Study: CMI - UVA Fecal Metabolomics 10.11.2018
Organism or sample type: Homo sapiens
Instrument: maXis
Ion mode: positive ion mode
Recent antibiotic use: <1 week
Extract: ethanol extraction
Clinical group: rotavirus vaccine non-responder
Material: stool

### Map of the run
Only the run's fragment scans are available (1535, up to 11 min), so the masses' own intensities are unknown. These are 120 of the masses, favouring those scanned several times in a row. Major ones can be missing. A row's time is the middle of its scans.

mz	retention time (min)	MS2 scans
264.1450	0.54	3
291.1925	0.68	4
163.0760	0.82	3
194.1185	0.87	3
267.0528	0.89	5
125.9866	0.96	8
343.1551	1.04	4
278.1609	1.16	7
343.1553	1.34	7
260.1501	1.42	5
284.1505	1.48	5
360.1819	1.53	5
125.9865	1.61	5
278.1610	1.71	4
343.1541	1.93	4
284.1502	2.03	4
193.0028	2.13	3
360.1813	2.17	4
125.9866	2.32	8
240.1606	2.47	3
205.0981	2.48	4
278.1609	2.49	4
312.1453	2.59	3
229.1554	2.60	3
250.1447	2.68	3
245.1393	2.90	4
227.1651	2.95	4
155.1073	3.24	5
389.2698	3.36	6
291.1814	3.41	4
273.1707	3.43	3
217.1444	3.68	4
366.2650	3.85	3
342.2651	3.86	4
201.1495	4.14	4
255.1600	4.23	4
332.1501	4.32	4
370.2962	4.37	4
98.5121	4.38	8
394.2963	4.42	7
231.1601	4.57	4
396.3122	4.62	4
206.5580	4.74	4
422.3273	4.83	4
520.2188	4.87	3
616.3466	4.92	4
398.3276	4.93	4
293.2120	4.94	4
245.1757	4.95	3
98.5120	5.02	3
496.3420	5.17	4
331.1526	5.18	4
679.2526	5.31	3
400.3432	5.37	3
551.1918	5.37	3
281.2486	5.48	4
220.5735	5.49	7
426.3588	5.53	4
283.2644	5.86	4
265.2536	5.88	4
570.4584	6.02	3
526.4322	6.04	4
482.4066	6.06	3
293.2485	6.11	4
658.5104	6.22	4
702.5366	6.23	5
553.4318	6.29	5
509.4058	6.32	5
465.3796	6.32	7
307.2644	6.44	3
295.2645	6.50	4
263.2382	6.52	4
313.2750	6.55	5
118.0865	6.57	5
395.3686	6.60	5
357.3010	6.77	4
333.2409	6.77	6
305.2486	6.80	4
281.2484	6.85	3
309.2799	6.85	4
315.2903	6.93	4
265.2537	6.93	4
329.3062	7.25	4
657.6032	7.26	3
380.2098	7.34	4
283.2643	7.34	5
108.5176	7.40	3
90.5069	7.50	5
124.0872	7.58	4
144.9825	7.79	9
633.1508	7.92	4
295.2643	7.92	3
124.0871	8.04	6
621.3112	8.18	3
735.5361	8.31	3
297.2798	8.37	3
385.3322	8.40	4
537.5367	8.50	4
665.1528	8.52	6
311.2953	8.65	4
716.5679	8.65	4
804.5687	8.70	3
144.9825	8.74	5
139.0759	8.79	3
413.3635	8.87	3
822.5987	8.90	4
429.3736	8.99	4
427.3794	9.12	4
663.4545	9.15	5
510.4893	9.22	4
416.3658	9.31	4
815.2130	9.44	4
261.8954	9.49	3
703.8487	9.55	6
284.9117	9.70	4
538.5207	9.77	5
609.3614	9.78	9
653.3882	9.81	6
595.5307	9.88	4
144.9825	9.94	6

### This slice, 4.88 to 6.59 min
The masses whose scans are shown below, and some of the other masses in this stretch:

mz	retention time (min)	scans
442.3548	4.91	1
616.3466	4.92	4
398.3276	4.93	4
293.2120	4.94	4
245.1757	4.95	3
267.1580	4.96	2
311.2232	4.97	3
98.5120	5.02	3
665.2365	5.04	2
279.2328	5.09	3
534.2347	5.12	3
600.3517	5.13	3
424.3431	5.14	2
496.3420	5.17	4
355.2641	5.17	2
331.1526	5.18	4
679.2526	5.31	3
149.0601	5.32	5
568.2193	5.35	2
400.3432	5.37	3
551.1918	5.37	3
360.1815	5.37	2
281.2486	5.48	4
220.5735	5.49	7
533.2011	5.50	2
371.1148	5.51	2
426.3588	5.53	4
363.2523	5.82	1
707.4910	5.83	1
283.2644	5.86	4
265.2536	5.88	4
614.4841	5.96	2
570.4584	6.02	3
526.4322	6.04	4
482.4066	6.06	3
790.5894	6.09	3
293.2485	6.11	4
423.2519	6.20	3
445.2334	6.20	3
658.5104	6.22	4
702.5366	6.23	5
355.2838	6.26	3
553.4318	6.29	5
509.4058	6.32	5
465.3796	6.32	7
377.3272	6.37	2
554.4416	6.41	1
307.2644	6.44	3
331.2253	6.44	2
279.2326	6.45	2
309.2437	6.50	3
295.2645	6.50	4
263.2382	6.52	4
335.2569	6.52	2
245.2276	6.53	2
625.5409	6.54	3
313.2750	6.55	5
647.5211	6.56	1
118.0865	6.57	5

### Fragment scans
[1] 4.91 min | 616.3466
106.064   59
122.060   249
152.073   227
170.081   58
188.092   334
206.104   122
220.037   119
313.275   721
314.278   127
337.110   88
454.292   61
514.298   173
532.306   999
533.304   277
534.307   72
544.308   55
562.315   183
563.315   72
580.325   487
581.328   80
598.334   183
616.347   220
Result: Likely formula C27H54NO12P ([M+H]+, ion C27H55NO12P+). (p = 0.84). Likely class: Glycerophospholipids.
Structure candidates for C27H54NO12P [M+H]+, most likely first: CCCCCCCCCCCCCCCC(=O)OCC(O)COP(=O)(O)OCCNCC1(O)OCC(O)C(O)C1O: 0.34 | CCCCCCCCCCCCCCCC(=O)OC(CO)COP(=O)(O)OCCNCC1(O)OCC(O)C(O)C1O: 0.12 | none of these: 0.54
Annotated peaks: 106.064: C7H8N+ | 122.060: C7H8NO+ | 170.081: C8H12NO3+ | 188.092: C8H14NO4+ | 220.037: C7H11NO5P+ | 313.275: C19H37O3+ | 532.306: C26H47NO8P+ | 562.315: C27H49NO9P+ loss of 3 H2O | 580.325: C27H51NO10P+ loss of 2 H2O | 616.347: precursor

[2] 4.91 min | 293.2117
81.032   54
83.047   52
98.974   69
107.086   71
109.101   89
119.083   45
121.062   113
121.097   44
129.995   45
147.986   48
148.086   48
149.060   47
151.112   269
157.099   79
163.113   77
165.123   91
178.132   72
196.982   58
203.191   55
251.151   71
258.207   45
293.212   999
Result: Ion formula probably C18H29O3+.

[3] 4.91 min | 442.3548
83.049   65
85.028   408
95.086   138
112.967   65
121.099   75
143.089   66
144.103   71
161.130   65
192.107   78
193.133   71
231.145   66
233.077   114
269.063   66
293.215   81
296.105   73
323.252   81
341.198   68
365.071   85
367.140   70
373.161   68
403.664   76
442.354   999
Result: CAR 18:1;O, C25H47NO5, [M+H]+; acylcarnitine by its class-specific fragments. Only the carbons, unsaturation and extra oxygens of the chain are known.
Annotated peaks: 83.049: C5H7O+ | 95.086: C7H11+ | 144.103: C7H14NO2+ | 442.354: precursor

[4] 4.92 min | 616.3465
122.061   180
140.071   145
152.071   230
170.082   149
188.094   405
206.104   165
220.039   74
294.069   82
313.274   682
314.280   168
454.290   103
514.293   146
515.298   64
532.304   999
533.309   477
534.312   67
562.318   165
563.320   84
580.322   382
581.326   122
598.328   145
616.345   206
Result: Likely formula C27H54NO12P ([M+H]+, ion C27H55NO12P+). (p = 0.84). Likely class: Glycerophospholipids.
Structure candidates for C27H54NO12P [M+H]+, most likely first: CCCCCCCCCCCCCCCC(=O)OCC(O)COP(=O)(O)OCCNCC1(O)OCC(O)C(O)C1O: 0.34 | CCCCCCCCCCCCCCCC(=O)OC(CO)COP(=O)(O)OCCNCC1(O)OCC(O)C(O)C1O: 0.12 | none of these: 0.54
Annotated peaks: 122.061: C7H8NO+ | 140.071: C7H10NO2+ | 152.071: C8H10NO2+ | 170.082: C8H12NO3+ | 313.274: C19H37O3+ | 514.293: C26H45NO7P+ | 532.304: C26H47NO8P+ | 563.320: C24H52O12P+ loss of C3H3N | 616.345: precursor

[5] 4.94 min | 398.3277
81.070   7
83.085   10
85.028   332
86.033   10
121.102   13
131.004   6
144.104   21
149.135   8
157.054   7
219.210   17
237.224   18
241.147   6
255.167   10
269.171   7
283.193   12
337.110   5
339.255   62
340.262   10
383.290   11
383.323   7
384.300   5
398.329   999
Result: Composition C23H44NO4+; not identified further. (p = 0.97). Likely class: Fatty Acyls. A better scan would help confirm this.
Annotated peaks: 85.028: C4H5O2+ | 339.255: C20H35O4+ loss of C3H9N | 398.329: precursor

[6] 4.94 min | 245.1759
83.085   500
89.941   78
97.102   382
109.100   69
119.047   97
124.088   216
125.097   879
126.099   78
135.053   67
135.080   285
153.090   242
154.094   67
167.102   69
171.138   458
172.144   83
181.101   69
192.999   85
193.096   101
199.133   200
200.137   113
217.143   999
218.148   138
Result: [M+H]+ of C13H24O4; probably Diethyl azelate, CCOC(=O)CCCCCCCC(=O)OCC or a near isomer. (p = 0.74). Likely class: Fatty Acyls.
Structure candidates for C13H24O4 [M+H]+, most likely first: Diethyl azelate, CCOC(=O)CCCCCCCC(=O)OCC: 0.45 | none of these: 0.55
Annotated peaks: 97.102: C7H13+ | 125.097: C8H13O+ | 171.138: C10H19O2+ loss of C3H6O2 | 199.133: C11H19O3+ loss of C2H6O | 217.143: C11H21O4+ loss of C2H4

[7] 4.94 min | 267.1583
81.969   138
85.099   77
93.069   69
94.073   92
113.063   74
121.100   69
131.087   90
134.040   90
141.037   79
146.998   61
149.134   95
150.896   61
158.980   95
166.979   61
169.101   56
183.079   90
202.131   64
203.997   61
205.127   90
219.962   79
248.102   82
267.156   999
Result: Elutes with scan 6, and the two masses fit one molecule, C13H24O4, as [M+H]+ there and [M+Na]+ here. That would make the ion C13H24NaO4+.

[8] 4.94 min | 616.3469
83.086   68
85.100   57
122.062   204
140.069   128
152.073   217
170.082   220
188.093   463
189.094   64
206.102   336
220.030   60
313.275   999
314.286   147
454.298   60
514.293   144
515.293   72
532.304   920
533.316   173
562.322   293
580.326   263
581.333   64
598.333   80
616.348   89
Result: Likely formula C27H54NO12P ([M+H]+, ion C27H55NO12P+). (p = 0.83). Likely class: Glycerophospholipids.
Structure candidates for C27H54NO12P [M+H]+, most likely first: CCCCCCCCCCCCCCCC(=O)OCC(O)COP(=O)(O)OCCNCC1(O)OCC(O)C(O)C1O: 0.34 | CCCCCCCCCCCCCCCC(=O)OC(CO)COP(=O)(O)OCCNCC1(O)OCC(O)C(O)C1O: 0.12 | none of these: 0.54
Annotated peaks: 83.086: C6H11+ | 170.082: C8H12NO3+ | 188.093: C8H14NO4+ | 313.275: C19H37O3+ | 314.286: C22H36N+ | 514.293: C26H45NO7P+ | 532.304: C26H47NO8P+ | 580.326: C27H51NO10P+ loss of 2 H2O | 616.348: precursor

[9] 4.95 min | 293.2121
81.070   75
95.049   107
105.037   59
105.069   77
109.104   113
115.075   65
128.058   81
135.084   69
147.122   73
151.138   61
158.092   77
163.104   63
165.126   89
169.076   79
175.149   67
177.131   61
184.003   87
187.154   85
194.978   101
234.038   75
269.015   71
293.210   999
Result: Ion formula probably C18H29O3+.

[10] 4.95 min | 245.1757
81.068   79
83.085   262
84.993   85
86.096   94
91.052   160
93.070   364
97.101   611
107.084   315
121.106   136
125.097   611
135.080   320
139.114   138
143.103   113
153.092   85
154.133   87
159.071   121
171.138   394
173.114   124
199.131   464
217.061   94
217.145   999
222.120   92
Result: Composition C13H25O4+; not identified further.

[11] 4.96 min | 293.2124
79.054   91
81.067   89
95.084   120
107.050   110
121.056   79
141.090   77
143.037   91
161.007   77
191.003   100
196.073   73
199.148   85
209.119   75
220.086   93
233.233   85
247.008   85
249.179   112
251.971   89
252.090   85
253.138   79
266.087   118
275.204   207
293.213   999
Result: Ion formula probably C18H29O3+.

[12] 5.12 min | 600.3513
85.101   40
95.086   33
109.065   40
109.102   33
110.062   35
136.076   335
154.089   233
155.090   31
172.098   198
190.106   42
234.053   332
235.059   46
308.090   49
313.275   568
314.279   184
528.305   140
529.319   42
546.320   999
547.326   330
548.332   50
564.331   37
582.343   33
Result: Mass differences fit 3 H2O to 546.320. Small ions: 136.076 C8H10NO+.

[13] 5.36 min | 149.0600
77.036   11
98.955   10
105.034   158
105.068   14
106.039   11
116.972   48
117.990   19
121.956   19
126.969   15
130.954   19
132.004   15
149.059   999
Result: [M+H]+ of C9H8O2; best candidate, uncertain: Cinnamic acid, O=C(O)C=Cc1ccccc1. (p = 0.56).
Structure candidates for C9H8O2 [M+H]+, most likely first: Cinnamic acid, O=C(O)C=Cc1ccccc1: 0.56 | Vinyl benzoate, C=COC(=O)c1ccccc1: 0.13 | none of these: 0.31
Annotated peaks: 105.034: C7H5O+ loss of C2H4O | 149.059: precursor

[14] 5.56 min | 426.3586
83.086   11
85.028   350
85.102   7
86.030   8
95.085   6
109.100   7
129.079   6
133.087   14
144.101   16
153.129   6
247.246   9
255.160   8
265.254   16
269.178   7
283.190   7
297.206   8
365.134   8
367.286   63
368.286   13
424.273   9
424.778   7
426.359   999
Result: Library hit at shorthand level: CAR 18:1 | C25H47NO4 | [M+H]+. Double-bond position and branching are not determined. (acylcarnitine).
Annotated peaks: 85.028: C4H5O2+ | 95.085: C7H11+ | 255.160: C14H23O4+ | 265.254: C18H33O+ | 283.190: C16H27O4+ | 367.286: C22H39O4+ loss of C3H9N | 426.359: precursor

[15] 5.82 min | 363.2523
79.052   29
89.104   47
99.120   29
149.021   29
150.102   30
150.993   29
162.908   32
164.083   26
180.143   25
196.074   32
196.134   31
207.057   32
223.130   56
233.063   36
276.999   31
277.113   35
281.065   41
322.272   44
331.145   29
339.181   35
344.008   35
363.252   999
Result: Ion formula probably C20H36NaO4+. A better scan would help confirm this.

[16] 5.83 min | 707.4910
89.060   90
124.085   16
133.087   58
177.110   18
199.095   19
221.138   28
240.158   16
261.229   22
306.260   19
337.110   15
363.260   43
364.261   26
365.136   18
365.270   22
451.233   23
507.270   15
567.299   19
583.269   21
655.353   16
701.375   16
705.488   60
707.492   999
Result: Small ions: 133.087 C6H13O3+, 89.060 C4H9O2+.

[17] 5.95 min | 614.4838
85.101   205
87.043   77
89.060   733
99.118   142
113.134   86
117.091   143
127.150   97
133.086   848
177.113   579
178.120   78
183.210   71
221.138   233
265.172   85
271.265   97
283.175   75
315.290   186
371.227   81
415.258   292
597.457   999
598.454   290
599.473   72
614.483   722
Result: Composition C31H68NO10+; not identified further. (p = 0.98). Likely class: Organooxygen compounds.
Annotated peaks: 85.101: C6H13+ | 89.060: C4H9O2+ | 99.118: C7H15+ | 117.091: C6H13O2+ | 133.086: C6H13O3+ | 177.113: C8H17O4+ | 183.210: C13H27+ | 221.138: C10H21O5+ | 271.265: C17H35O2+ | 283.175: C12H27O7+ | 315.290: C19H39O3+ | 597.457: C31H65O10+ loss of NH3 | 598.454: C30H64NO10+ loss of CH4 | 614.483: precursor

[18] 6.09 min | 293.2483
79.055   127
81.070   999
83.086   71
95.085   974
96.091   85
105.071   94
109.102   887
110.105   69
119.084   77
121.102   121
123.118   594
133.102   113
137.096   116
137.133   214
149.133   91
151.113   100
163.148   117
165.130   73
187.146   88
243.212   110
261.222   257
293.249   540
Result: Likely formula C19H32O2 ([M+H]+, ion C19H33O2+). (p = 0.91). Likely class: Fatty Acyls.
Annotated peaks: 79.055: C6H7+ | 81.070: C6H9+ | 83.086: C6H11+ | 95.085: C7H11+ | 105.071: C8H9+ | 109.102: C8H13+ | 121.102: C9H13+ | 123.118: C9H15+ | 133.102: C10H13+ | 137.096: C9H13O+ | 137.133: C10H17+ | 149.133: C11H17+ | 151.113: C10H15O+ | 163.148: C12H19+ | 243.212: C18H27+ | 261.222: C18H29O+ loss of CH4O | 293.249: precursor

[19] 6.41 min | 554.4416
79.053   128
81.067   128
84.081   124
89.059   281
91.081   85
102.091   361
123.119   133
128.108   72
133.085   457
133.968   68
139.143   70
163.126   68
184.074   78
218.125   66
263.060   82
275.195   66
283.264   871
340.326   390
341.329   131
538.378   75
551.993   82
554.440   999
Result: Small ions: 128.108 C7H14NO+, 84.081 C5H10N+.

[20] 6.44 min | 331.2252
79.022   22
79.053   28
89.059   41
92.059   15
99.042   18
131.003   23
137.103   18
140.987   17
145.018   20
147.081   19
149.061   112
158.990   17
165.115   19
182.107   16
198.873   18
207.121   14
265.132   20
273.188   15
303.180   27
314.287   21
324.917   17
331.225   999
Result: Composition C19H32NaO3+; not identified further. Another ion of the same compound would help confirm this.

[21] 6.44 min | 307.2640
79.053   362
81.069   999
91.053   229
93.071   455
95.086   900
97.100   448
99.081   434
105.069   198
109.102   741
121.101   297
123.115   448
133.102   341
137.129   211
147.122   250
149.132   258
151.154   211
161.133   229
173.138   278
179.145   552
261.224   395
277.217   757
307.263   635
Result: Composition C20H35O2+; not identified further.

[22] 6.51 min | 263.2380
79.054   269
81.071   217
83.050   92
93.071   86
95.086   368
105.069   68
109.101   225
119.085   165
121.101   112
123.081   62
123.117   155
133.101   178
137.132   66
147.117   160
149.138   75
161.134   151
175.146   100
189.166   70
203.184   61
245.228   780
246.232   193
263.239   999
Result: Composition C18H31O+; not identified further. (p = 1.00). Likely class: Fatty Acyls. May be an in-source fragment.
Annotated peaks: 79.054: C6H7+ | 81.071: C6H9+ | 83.050: C5H7O+ | 95.086: C7H11+ | 105.069: C8H9+ | 109.101: C8H13+ | 119.085: C9H11+ | 121.101: C9H13+ | 123.081: C8H11O+ | 123.117: C9H15+ | 133.101: C10H13+ | 137.132: C10H17+ | 147.117: C11H15+ | 245.228: C18H29+ loss of H2O | 263.239: precursor

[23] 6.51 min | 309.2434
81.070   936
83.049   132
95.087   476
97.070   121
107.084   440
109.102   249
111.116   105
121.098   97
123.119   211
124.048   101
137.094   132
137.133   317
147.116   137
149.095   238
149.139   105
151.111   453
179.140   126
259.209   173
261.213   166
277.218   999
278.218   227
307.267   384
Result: Composition C19H33O3+; not identified further.

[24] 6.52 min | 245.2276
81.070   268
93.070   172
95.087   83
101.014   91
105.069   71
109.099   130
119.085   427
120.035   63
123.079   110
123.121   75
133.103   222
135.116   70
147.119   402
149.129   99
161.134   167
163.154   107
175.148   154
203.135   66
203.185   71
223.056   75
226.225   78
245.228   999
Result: Ion formula probably C18H29+. May be an in-source fragment.

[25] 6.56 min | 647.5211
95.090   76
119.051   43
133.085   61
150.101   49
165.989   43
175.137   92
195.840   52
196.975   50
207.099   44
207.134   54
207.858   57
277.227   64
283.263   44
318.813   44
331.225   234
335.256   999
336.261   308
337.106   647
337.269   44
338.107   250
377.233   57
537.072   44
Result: Composition C38H72NaO6+; not identified further. (p = 0.94).
Annotated peaks: 331.225: C19H32NaO3+ | 335.256: C19H36NaO3+

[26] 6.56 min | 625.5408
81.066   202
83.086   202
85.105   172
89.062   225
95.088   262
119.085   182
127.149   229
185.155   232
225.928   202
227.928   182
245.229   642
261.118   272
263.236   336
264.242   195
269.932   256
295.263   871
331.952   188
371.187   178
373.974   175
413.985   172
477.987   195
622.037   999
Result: Composition C38H73O6+; not identified further. A better scan would help confirm this. Much of the strong signal is not assigned to this ion.

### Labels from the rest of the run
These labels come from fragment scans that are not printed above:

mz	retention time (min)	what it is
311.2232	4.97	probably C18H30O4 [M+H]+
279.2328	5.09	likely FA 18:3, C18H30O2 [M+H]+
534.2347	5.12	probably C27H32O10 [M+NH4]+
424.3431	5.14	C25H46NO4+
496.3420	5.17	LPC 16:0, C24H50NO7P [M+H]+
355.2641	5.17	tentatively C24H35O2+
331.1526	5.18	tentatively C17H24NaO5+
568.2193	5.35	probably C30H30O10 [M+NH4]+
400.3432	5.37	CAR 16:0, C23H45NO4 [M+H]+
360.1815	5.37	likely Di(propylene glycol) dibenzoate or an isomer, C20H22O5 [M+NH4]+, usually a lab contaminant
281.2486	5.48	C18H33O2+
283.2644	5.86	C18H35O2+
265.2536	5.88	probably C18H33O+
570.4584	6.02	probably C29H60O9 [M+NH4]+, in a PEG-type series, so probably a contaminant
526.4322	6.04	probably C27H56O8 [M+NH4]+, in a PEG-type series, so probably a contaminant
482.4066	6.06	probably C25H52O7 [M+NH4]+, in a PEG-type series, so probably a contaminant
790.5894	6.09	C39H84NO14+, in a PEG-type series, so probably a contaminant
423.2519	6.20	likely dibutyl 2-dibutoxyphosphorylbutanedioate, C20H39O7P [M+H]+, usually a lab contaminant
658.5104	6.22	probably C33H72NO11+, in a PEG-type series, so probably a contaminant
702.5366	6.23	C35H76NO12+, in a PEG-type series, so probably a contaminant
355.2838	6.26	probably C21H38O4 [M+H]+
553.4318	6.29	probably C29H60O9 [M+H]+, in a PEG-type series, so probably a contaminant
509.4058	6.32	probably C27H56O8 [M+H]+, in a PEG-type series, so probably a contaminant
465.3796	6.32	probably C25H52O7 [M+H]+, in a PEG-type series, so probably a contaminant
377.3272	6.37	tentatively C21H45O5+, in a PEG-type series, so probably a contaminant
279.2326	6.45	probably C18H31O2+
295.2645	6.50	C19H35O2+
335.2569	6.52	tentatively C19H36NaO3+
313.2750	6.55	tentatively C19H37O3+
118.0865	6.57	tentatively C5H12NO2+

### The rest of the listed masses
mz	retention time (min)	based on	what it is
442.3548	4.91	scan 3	CAR 18:1;O, C25H47NO5 [M+H]+
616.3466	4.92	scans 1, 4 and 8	probably C27H54NO12P [M+H]+
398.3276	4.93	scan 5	probably C23H44NO4+
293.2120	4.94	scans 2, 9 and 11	tentatively C18H29O3+
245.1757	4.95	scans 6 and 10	likely Diethyl azelate or an isomer, C13H24O4 [M+H]+, usually a lab contaminant
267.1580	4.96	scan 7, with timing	probably [M+Na]+ of the molecule that gives 245.1757 (likely Diethyl azelate or an isomer), usually a lab contaminant
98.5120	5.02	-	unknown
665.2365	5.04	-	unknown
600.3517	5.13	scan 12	unknown
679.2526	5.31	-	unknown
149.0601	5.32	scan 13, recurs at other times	tentatively Cinnamic acid, C9H8O2 [M+H]+ (perhaps background, or a peak's tail)
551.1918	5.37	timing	probably [M+H]+ of the molecule that gives 568.2193 (C30H30O10)
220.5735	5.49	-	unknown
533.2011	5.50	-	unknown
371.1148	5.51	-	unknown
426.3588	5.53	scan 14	putatively CAR 18:1, C25H47NO4 [M+H]+
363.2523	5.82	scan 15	tentatively C20H36NaO4+
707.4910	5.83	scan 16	unknown
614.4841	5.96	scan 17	C31H68NO10+, in a PEG-type series, so probably a contaminant
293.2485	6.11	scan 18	probably C19H32O2 [M+H]+
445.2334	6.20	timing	probably [M+Na]+ of the molecule that gives 423.2519 (likely dibutyl 2-dibutoxyphosphorylbutanedioate), usually a lab contaminant
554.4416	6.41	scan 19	unknown
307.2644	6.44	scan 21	probably C20H35O2+
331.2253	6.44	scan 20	probably C19H32NaO3+
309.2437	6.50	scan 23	probably C19H33O3+
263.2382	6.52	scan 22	C18H31O+
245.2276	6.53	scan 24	tentatively C18H29+
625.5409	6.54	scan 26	probably C38H73O6+ (the spectrum may be mixed)
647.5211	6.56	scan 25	C38H72NaO6+

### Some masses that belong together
- At 4.95 min, 2 masses probably come from one molecule, likely Diethyl azelate or an isomer (C13H24O4), usually a lab contaminant: 245.1757 [M+H]+ and 267.1580 [M+Na]+.
- At 5.35 min, 2 masses probably come from one molecule, C30H30O10: 568.2193 [M+NH4]+ and 551.1918 [M+H]+.
- At 6.20 min, 2 masses probably come from one molecule, likely dibutyl 2-dibutoxyphosphorylbutanedioate (C20H39O7P), usually a lab contaminant: 423.2519 [M+H]+ and 445.2334 [M+Na]+.